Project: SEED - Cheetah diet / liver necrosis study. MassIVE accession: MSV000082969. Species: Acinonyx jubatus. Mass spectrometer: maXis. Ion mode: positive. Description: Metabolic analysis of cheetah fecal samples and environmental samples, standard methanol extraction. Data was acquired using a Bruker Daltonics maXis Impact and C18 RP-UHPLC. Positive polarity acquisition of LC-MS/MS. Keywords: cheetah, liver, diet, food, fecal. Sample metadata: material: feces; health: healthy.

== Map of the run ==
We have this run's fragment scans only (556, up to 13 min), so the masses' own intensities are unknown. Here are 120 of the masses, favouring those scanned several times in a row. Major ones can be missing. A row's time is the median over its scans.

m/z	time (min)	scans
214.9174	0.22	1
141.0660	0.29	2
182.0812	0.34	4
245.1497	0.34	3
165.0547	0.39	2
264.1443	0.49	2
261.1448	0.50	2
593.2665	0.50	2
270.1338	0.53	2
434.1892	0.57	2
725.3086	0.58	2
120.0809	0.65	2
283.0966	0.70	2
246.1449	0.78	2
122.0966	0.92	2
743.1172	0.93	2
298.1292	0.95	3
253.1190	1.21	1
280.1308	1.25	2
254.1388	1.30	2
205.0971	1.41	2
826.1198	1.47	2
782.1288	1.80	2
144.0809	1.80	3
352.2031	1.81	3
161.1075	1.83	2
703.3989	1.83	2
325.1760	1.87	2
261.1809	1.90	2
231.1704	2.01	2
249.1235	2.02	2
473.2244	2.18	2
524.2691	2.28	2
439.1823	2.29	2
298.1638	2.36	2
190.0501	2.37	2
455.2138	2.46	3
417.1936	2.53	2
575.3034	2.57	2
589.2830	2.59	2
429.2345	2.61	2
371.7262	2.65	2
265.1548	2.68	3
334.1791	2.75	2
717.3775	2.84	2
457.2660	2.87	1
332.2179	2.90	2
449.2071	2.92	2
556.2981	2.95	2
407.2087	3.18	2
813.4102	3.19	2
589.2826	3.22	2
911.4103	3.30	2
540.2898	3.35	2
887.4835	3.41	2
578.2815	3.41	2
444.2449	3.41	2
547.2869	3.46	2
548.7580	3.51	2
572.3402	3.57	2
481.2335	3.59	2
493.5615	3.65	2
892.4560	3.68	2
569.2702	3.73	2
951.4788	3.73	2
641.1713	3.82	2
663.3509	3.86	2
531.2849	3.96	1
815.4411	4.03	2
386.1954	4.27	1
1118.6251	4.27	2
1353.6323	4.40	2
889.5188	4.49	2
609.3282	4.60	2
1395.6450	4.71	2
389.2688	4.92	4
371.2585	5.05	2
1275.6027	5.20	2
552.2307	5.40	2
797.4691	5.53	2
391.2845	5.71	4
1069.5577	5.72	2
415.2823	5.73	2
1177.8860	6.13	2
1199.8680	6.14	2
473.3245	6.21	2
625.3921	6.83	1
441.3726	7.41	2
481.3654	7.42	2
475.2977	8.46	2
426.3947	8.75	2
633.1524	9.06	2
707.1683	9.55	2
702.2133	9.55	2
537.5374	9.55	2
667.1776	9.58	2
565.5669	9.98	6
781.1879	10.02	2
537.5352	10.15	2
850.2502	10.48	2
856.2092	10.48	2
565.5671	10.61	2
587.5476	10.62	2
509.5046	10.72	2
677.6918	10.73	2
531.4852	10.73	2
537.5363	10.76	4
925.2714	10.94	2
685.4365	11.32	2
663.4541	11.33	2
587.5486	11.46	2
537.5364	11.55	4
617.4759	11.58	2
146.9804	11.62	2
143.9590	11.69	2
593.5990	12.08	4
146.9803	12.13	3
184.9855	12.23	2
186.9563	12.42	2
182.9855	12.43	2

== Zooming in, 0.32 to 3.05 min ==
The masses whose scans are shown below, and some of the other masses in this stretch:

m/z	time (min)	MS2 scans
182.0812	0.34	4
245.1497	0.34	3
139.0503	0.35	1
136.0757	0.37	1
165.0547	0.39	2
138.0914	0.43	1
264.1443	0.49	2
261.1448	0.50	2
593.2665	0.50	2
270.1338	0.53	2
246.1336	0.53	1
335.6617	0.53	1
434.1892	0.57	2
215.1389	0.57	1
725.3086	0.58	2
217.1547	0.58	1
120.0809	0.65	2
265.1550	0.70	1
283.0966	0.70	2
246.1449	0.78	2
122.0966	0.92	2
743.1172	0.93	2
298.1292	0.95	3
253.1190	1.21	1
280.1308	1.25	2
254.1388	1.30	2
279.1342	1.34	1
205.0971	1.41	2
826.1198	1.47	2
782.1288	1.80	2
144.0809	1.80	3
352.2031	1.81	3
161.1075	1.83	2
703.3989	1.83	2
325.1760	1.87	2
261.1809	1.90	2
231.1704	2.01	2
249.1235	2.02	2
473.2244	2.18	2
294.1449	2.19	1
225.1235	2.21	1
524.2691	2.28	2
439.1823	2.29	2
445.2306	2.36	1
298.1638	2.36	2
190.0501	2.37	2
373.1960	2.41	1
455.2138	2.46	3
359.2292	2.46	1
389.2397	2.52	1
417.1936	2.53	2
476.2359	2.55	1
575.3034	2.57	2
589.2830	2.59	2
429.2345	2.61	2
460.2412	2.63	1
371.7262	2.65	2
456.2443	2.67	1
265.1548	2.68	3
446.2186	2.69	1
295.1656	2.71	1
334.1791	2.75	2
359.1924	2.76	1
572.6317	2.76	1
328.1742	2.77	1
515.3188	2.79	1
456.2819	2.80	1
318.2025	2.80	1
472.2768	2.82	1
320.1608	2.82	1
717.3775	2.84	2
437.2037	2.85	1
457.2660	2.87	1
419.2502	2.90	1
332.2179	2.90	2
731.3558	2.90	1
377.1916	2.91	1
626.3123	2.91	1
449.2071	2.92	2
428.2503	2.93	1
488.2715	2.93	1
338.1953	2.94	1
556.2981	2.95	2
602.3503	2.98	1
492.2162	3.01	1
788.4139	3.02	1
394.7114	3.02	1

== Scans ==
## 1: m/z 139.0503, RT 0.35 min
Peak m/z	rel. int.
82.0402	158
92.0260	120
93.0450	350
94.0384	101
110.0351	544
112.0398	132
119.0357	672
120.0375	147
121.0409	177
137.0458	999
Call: Ion C6H7N2O2+, likely [M+H]+ of C6H6N2O2; structure open. Much of the strong signal is not assigned to this ion.

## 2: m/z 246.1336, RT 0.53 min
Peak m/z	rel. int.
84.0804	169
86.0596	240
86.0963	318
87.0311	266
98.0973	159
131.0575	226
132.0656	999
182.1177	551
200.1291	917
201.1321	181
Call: Ion C11H20NO5+, likely [M+H]+ of C11H19NO5; structure open. Estimated probability 0.88. Class: Carboxylic acids and derivatives.

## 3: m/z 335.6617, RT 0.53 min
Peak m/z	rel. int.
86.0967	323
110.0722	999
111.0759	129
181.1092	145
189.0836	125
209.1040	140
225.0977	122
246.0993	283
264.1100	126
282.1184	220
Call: Fragments with one fitting formula: 86.0967 C5H12N+. Commonly read as 86.0967 (leucine or isoleucine immonium), though other structures fit.

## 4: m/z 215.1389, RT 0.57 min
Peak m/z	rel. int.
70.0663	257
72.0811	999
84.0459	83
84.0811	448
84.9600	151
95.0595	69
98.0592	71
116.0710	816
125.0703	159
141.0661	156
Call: [M+H]+ of C10H18N2O3; probably Valylproline, CC(C)C(N)C(=O)N1CCCC1C(=O)O or a near isomer. Estimated probability 0.71. Class: Carboxylic acids and derivatives.

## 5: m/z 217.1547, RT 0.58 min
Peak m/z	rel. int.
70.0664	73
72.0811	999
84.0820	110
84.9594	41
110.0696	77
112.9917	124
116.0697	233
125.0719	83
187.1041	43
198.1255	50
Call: Ion C10H21N2O3+, likely [M+H]+ of C10H20N2O3; structure open. Estimated probability 0.91. Class: Carboxylic acids and derivatives. A better scan would help confirm this.

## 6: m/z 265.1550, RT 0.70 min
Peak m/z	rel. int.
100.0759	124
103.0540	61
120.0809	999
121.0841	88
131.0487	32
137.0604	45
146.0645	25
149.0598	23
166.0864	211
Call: [M+H]+ of C14H20N2O3; a weak lead is 2-(5-aminopentanoylamino)-3-phenylpropanoic acid, NCCCCC(=O)NC(Cc1ccccc1)C(=O)O or something close to it. Estimated probability 0.51. Class: Carboxylic acids and derivatives.
Possible structures for C14H20N2O3 [M+H]+ (probability): 2-(5-aminopentanoylamino)-3-phenylpropanoic acid, NCCCCC(=O)NC(Cc1ccccc1)C(=O)O (24%); 2-(4-aminopentanoylamino)-3-phenylpropanoic acid, CC(N)CCC(=O)NC(Cc1ccccc1)C(=O)O (11%); 2-[(4-amino-2-methylbutanoyl)amino]-3-phenylpropanoic acid, CC(CCN)C(=O)NC(Cc1ccccc1)C(=O)O (4%); other (61%)

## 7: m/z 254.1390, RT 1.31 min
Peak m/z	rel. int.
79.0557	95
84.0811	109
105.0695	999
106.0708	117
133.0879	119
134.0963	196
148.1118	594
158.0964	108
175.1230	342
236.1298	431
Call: Ion C13H20NO4+, likely [M+H]+ of C13H19NO4; structure open. Estimated probability 0.85.

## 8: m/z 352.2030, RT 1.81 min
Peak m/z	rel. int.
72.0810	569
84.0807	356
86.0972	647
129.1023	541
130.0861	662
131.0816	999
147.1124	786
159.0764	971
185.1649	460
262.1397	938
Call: Fragments with one fitting formula: 159.0764 C6H11N2O3+, 147.1124 C6H15N2O2+, 131.0816 C5H11N2O2+, 130.0861 C6H12NO2+, 72.0810 C4H10N+.

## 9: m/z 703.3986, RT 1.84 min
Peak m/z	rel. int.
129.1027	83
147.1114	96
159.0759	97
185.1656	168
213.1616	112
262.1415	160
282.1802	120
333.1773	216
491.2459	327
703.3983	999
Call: Ion C30H55N8O11+, likely [M+H]+ of C30H54N8O11; structure open. Estimated probability 0.87. Class: Carboxylic acids and derivatives.
Possible structures for C30H54N8O11 [M+H]+ (probability): CC(C)CC(NC(=O)C(N)C(C)C)C(=O)NC(CO)C(=O)NC(C)C(=O)NC(C)C(=O)NC(CC(=O)O)C(=O)NC(CCCCN)C(=O)O (in silico) (8%); CCC(C)C(NC(=O)C(N)C(C)C)C(=O)NC(CO)C(=O)NC(C)C(=O)NC(C)C(=O)NC(CC(=O)O)C(=O)NC(CCCCN)C(=O)O (in silico) (6%); other (86%)

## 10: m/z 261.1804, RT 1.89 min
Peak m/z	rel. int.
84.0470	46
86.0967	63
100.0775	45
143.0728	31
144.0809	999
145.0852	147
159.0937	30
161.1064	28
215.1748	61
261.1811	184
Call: Ranked ion formulas (unconfirmed): C12H25N2O4+, score 0.68. If right, neutral C12H24N2O4, [M+H]+. Fragments with one fitting formula: 86.0967 C5H12N+.

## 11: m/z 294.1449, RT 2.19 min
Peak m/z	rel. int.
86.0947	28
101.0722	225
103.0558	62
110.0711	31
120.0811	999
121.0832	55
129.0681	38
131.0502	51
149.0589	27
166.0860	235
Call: [M+H]+ of C14H19N3O4; probably Ala-Gly-Phe, CC(N)C(=O)NCC(=O)NC(Cc1ccccc1)C(=O)O or a near isomer. Estimated probability 0.74. Class: Polypeptides.

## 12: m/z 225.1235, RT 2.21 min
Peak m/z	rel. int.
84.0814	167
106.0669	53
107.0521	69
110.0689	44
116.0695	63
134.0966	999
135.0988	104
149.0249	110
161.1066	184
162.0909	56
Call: Tentative composition C11H17N2O3+. The call may need more than this one scan. Estimated probability 0.75.
Possible structures for C11H16N2O3 [M+H]+ (probability): 2-amino-6-(2-formylpyrrol-1-yl)hexanoic acid, NC(CCCCn1cccc1C=O)C(=O)O (38%); other (62%)

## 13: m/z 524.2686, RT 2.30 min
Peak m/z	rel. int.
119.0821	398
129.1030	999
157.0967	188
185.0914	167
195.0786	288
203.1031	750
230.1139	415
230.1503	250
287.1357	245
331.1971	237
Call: Fragments with one fitting formula: 119.0821 C4H11N2O2+.

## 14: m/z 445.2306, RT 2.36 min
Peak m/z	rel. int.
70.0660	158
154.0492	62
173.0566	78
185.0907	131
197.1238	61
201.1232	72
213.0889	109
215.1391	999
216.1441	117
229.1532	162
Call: Ion C19H33N4O8+, likely [M+H]+ of C19H32N4O8; structure open. Estimated probability 0.72.

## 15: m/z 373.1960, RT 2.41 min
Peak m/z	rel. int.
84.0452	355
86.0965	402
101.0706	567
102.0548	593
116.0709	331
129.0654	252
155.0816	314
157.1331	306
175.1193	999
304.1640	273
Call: Fragments with one fitting formula: 155.0816 C7H11N2O2+, 116.0709 C5H10NO2+, 102.0548 C4H8NO2+, 101.0706 C4H9N2O+, 86.0965 C5H12N+. Commonly read as 86.0965 (leucine or isoleucine immonium), though other structures fit.

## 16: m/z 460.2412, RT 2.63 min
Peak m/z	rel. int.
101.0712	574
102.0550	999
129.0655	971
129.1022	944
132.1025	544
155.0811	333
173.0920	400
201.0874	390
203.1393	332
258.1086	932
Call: Tentative composition C19H34N5O8+. The call may need more than this one scan. Estimated probability 0.57.

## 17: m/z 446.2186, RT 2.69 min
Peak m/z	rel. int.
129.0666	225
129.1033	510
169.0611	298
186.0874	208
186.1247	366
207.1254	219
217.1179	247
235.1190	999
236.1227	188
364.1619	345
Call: Fragments with one fitting formula: 169.0611 C7H9N2O3+, 129.0666 C5H9N2O2+.

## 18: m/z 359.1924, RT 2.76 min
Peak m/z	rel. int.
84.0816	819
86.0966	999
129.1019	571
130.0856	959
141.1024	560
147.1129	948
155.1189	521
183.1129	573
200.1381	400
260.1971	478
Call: Fragments with one fitting formula: 147.1129 C6H15N2O2+, 141.1024 C7H13N2O+, 86.0966 C5H12N+. Commonly read as 86.0966 (leucine or isoleucine immonium), though other structures fit.

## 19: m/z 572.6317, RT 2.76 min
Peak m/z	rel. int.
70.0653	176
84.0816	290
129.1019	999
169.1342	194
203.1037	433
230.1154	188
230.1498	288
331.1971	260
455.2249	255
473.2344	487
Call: Fragments with one fitting formula: 169.1342 C9H17N2O+, 70.0653 C4H8N+. Commonly read as 70.0653 (proline immonium), though other structures fit.

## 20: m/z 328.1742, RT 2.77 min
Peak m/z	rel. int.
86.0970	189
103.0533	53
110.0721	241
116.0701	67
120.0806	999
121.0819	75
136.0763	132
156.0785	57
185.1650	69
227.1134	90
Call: Fragments with one fitting formula: 136.0763 C8H10NO+, 120.0806 C8H10N+, 116.0701 C5H10NO2+, 86.0970 C5H12N+. Commonly read as 120.0806 (phenylalanine immonium), 86.0970 (leucine or isoleucine immonium), though other structures fit.

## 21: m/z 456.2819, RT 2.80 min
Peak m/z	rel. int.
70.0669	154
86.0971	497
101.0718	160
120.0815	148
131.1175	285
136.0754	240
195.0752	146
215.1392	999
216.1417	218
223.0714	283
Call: Tentative composition C21H38N5O6+. Estimated probability 0.57.
Possible structures for C21H37N5O6 [M+H]+ (probability): Gln-Leu-Val-Pro, CC(C)CC(NC(=O)C(N)CCC(N)=O)C(=O)NC(C(=O)N1CCCC1C(=O)O)C(C)C (15%); other (85%)

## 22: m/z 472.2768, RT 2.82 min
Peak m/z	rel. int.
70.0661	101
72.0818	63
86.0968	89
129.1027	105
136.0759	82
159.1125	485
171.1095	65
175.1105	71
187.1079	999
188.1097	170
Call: Tentative composition C21H38N5O7+. Estimated probability 0.53.

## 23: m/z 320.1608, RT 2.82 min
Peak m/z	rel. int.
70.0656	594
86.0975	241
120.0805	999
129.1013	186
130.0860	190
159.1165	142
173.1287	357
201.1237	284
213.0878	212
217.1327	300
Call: [M+H]+ of C16H21N3O4; probably Pro-Phe-Gly, O=C(O)CNC(=O)C(Cc1ccccc1)NC(=O)C1CCCN1 or a near isomer. Estimated probability 0.72. Class: Polypeptides.

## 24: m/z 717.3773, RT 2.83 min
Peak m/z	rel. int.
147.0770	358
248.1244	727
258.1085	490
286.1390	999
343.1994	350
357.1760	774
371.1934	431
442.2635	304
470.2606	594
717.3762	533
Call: Ion C30H53N8O12+, likely [M+H]+ of C30H52N8O12; structure open. A better scan would help confirm this. Estimated probability 0.72.

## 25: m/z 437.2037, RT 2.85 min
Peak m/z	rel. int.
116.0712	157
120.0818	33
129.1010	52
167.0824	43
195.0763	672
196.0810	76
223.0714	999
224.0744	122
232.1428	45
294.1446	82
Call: Tentative composition C20H29N4O7+. Estimated probability 0.58.

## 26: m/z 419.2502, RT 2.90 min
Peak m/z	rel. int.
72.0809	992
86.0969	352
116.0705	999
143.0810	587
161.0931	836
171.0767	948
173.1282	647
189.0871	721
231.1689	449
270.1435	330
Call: [M+H]+ of C18H34N4O7; a weak lead is CC(C)CC(NC(=O)C(NC(=O)C(NC(=O)C(N)CO)C(C)O)C(C)C)C(=O)O or something close to it. Estimated probability 0.51.
Possible structures for C18H34N4O7 [M+H]+ (probability): CC(C)CC(NC(=O)C(NC(=O)C(NC(=O)C(N)CO)C(C)O)C(C)C)C(=O)O (22%); CCC(C)C(NC(=O)C(NC(=O)C(NC(=O)C(N)CO)C(C)O)C(C)C)C(=O)O (in silico) (4%); other (74%)

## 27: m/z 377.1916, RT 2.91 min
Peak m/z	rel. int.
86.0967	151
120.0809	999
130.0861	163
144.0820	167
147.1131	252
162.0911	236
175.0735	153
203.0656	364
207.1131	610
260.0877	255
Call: Tentative composition C16H29N2O8+. The call may need more than this one scan. Estimated probability 0.57.

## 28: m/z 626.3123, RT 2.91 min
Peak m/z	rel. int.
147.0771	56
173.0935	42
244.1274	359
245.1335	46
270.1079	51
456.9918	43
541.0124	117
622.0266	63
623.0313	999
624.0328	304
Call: Tentative composition C27H44N7O10+. Much of the strong signal is not assigned to this ion.

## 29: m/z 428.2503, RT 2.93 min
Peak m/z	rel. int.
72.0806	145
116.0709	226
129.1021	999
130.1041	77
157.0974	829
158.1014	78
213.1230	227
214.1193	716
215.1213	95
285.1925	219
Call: [M+H]+ of C19H33N5O6; a weak lead is CC(C)C(NC(=O)CN)C(=O)NCC(=O)NC(C(=O)N1CCCC1C(=O)O)C(C)C or something close to it. Estimated probability 0.59. Class: Polypeptides.

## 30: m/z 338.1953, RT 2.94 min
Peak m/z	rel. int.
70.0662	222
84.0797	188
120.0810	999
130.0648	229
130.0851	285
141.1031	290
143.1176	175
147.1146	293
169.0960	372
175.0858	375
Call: Fragments with one fitting formula: 130.0648 C9H8N+, 120.0810 C8H10N+. Commonly read as 130.0648 (indole methylene), 120.0810 (phenylalanine immonium), though other structures fit.

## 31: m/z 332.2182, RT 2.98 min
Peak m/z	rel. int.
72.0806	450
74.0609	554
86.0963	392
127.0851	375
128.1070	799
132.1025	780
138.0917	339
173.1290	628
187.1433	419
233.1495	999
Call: Ion C15H30N3O5+, likely [M+H]+ of C15H29N3O5; structure open. Estimated probability 0.98. Class: Polypeptides.
Possible structures for C15H29N3O5 [M+H]+ (probability): Val-Thr-Ile, CCC(C)C(NC(=O)C(NC(=O)C(N)C(C)C)C(C)O)C(=O)O (9%); Val-Thr-Leu, CC(C)CC(NC(=O)C(NC(=O)C(N)C(C)C)C(C)O)C(=O)O (4%); other (87%)

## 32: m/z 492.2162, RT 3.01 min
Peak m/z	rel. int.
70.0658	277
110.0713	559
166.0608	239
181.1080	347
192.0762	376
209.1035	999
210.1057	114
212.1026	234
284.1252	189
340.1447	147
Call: Fragments with one fitting formula: 110.0713 C5H8N3+, 70.0658 C4H8N+. Commonly read as 110.0713 (histidine immonium), 70.0658 (proline immonium), though other structures fit.

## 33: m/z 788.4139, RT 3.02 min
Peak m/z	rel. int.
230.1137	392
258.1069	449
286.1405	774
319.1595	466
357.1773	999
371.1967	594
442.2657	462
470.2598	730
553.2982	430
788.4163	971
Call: Unknown.

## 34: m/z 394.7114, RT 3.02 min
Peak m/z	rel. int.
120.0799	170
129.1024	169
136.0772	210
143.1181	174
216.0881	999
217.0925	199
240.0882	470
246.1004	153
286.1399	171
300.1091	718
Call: Fragments with one fitting formula: 143.1181 C7H15N2O+, 129.1024 C6H13N2O+.

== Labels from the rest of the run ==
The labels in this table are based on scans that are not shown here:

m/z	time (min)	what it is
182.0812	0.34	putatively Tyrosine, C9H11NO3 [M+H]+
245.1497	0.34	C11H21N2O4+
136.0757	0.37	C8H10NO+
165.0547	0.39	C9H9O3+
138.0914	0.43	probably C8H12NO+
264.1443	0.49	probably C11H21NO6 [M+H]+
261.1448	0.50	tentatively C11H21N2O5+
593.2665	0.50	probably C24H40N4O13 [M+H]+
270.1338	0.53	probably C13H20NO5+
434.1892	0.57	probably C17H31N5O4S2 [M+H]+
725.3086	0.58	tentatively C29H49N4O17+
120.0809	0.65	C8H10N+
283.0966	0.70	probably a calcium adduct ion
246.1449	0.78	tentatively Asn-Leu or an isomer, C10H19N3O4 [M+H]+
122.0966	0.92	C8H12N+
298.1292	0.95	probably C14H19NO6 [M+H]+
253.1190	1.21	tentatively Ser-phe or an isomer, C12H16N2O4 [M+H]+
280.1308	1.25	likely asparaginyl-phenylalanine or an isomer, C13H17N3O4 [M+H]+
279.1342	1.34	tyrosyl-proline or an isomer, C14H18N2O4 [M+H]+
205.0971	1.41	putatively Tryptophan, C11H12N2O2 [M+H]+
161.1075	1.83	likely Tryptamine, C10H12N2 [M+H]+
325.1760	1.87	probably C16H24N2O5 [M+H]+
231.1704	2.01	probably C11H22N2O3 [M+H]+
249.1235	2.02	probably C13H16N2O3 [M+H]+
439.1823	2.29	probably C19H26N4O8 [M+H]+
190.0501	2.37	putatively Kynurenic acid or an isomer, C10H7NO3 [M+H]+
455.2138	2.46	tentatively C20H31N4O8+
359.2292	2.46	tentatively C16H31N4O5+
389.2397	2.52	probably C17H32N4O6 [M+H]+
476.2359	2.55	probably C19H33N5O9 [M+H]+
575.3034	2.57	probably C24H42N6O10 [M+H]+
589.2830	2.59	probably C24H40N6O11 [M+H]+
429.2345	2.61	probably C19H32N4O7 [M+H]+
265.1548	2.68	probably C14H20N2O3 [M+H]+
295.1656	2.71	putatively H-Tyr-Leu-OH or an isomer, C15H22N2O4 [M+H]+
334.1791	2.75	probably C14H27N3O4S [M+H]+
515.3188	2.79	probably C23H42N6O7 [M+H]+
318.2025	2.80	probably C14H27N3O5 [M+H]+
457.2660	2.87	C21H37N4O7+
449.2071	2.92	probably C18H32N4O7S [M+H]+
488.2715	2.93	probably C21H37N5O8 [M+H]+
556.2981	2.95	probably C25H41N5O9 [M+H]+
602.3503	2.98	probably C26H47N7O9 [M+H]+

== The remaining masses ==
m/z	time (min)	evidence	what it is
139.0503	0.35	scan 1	probably C6H6N2O2 [M+H]+ (the spectrum may be mixed)
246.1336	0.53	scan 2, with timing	probably [M+H-H2O]+ of the molecule that gives 264.1443 (C11H21NO6)
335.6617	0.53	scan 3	no label
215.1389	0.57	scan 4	likely Valylproline or an isomer, C10H18N2O3 [M+H]+
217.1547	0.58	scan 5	probably C10H20N2O3 [M+H]+
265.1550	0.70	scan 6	tentatively 2-(5-aminopentanoylamino)-3-phenylpropanoic acid or an isomer, C14H20N2O3 [M+H]+
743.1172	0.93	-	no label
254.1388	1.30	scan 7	probably C13H19NO4 [M+H]+
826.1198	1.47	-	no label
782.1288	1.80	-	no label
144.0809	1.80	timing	probably [M+H-NH3]+ of the molecule that gives 161.1075 (likely Tryptamine)
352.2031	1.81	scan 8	no label
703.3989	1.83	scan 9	probably C30H54N8O11 [M+H]+
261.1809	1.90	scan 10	no label
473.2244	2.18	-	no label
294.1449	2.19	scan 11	likely Ala-Gly-Phe or an isomer, C14H19N3O4 [M+H]+
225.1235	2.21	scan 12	tentatively C11H17N2O3+
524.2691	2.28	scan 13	no label
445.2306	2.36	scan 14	probably C19H32N4O8 [M+H]+
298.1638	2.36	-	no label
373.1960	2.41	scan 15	no label
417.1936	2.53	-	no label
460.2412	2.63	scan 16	tentatively C19H34N5O8+
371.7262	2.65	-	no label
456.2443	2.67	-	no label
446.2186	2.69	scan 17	no label
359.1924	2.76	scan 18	no label
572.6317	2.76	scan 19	no label
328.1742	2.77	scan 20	no label
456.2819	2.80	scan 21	tentatively C21H38N5O6+
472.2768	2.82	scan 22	tentatively C21H38N5O7+
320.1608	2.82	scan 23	likely Pro-Phe-Gly or an isomer, C16H21N3O4 [M+H]+
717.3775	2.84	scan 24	probably C30H52N8O12 [M+H]+
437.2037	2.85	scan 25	tentatively C20H29N4O7+
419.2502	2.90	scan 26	tentatively CC(C)CC(NC(=O)C(NC(=O)C(NC(=O)C(N)CO)C(C)O)C(C)C)C(=O)O or an isomer, C18H34N4O7 [M+H]+
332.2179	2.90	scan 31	probably C15H29N3O5 [M+H]+
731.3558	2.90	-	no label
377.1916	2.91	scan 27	tentatively C16H29N2O8+
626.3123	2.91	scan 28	tentatively C27H44N7O10+ (the spectrum may be mixed)
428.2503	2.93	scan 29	tentatively CC(C)C(NC(=O)CN)C(=O)NCC(=O)NC(C(=O)N1CCCC1C(=O)O)C(C)C or an isomer, C19H33N5O6 [M+H]+
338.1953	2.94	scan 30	no label
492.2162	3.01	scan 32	no label
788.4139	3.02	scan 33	no label
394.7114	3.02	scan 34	no label

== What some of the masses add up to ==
- At 0.49 min, 2 masses probably come from one molecule, C11H21NO6: 264.1443 [M+H]+ and 246.1336 [M+H-H2O]+.
- At 1.83 min, 2 masses probably come from one molecule, likely Tryptamine (C10H12N2): 161.1075 [M+H]+ and 144.0809 [M+H-NH3]+.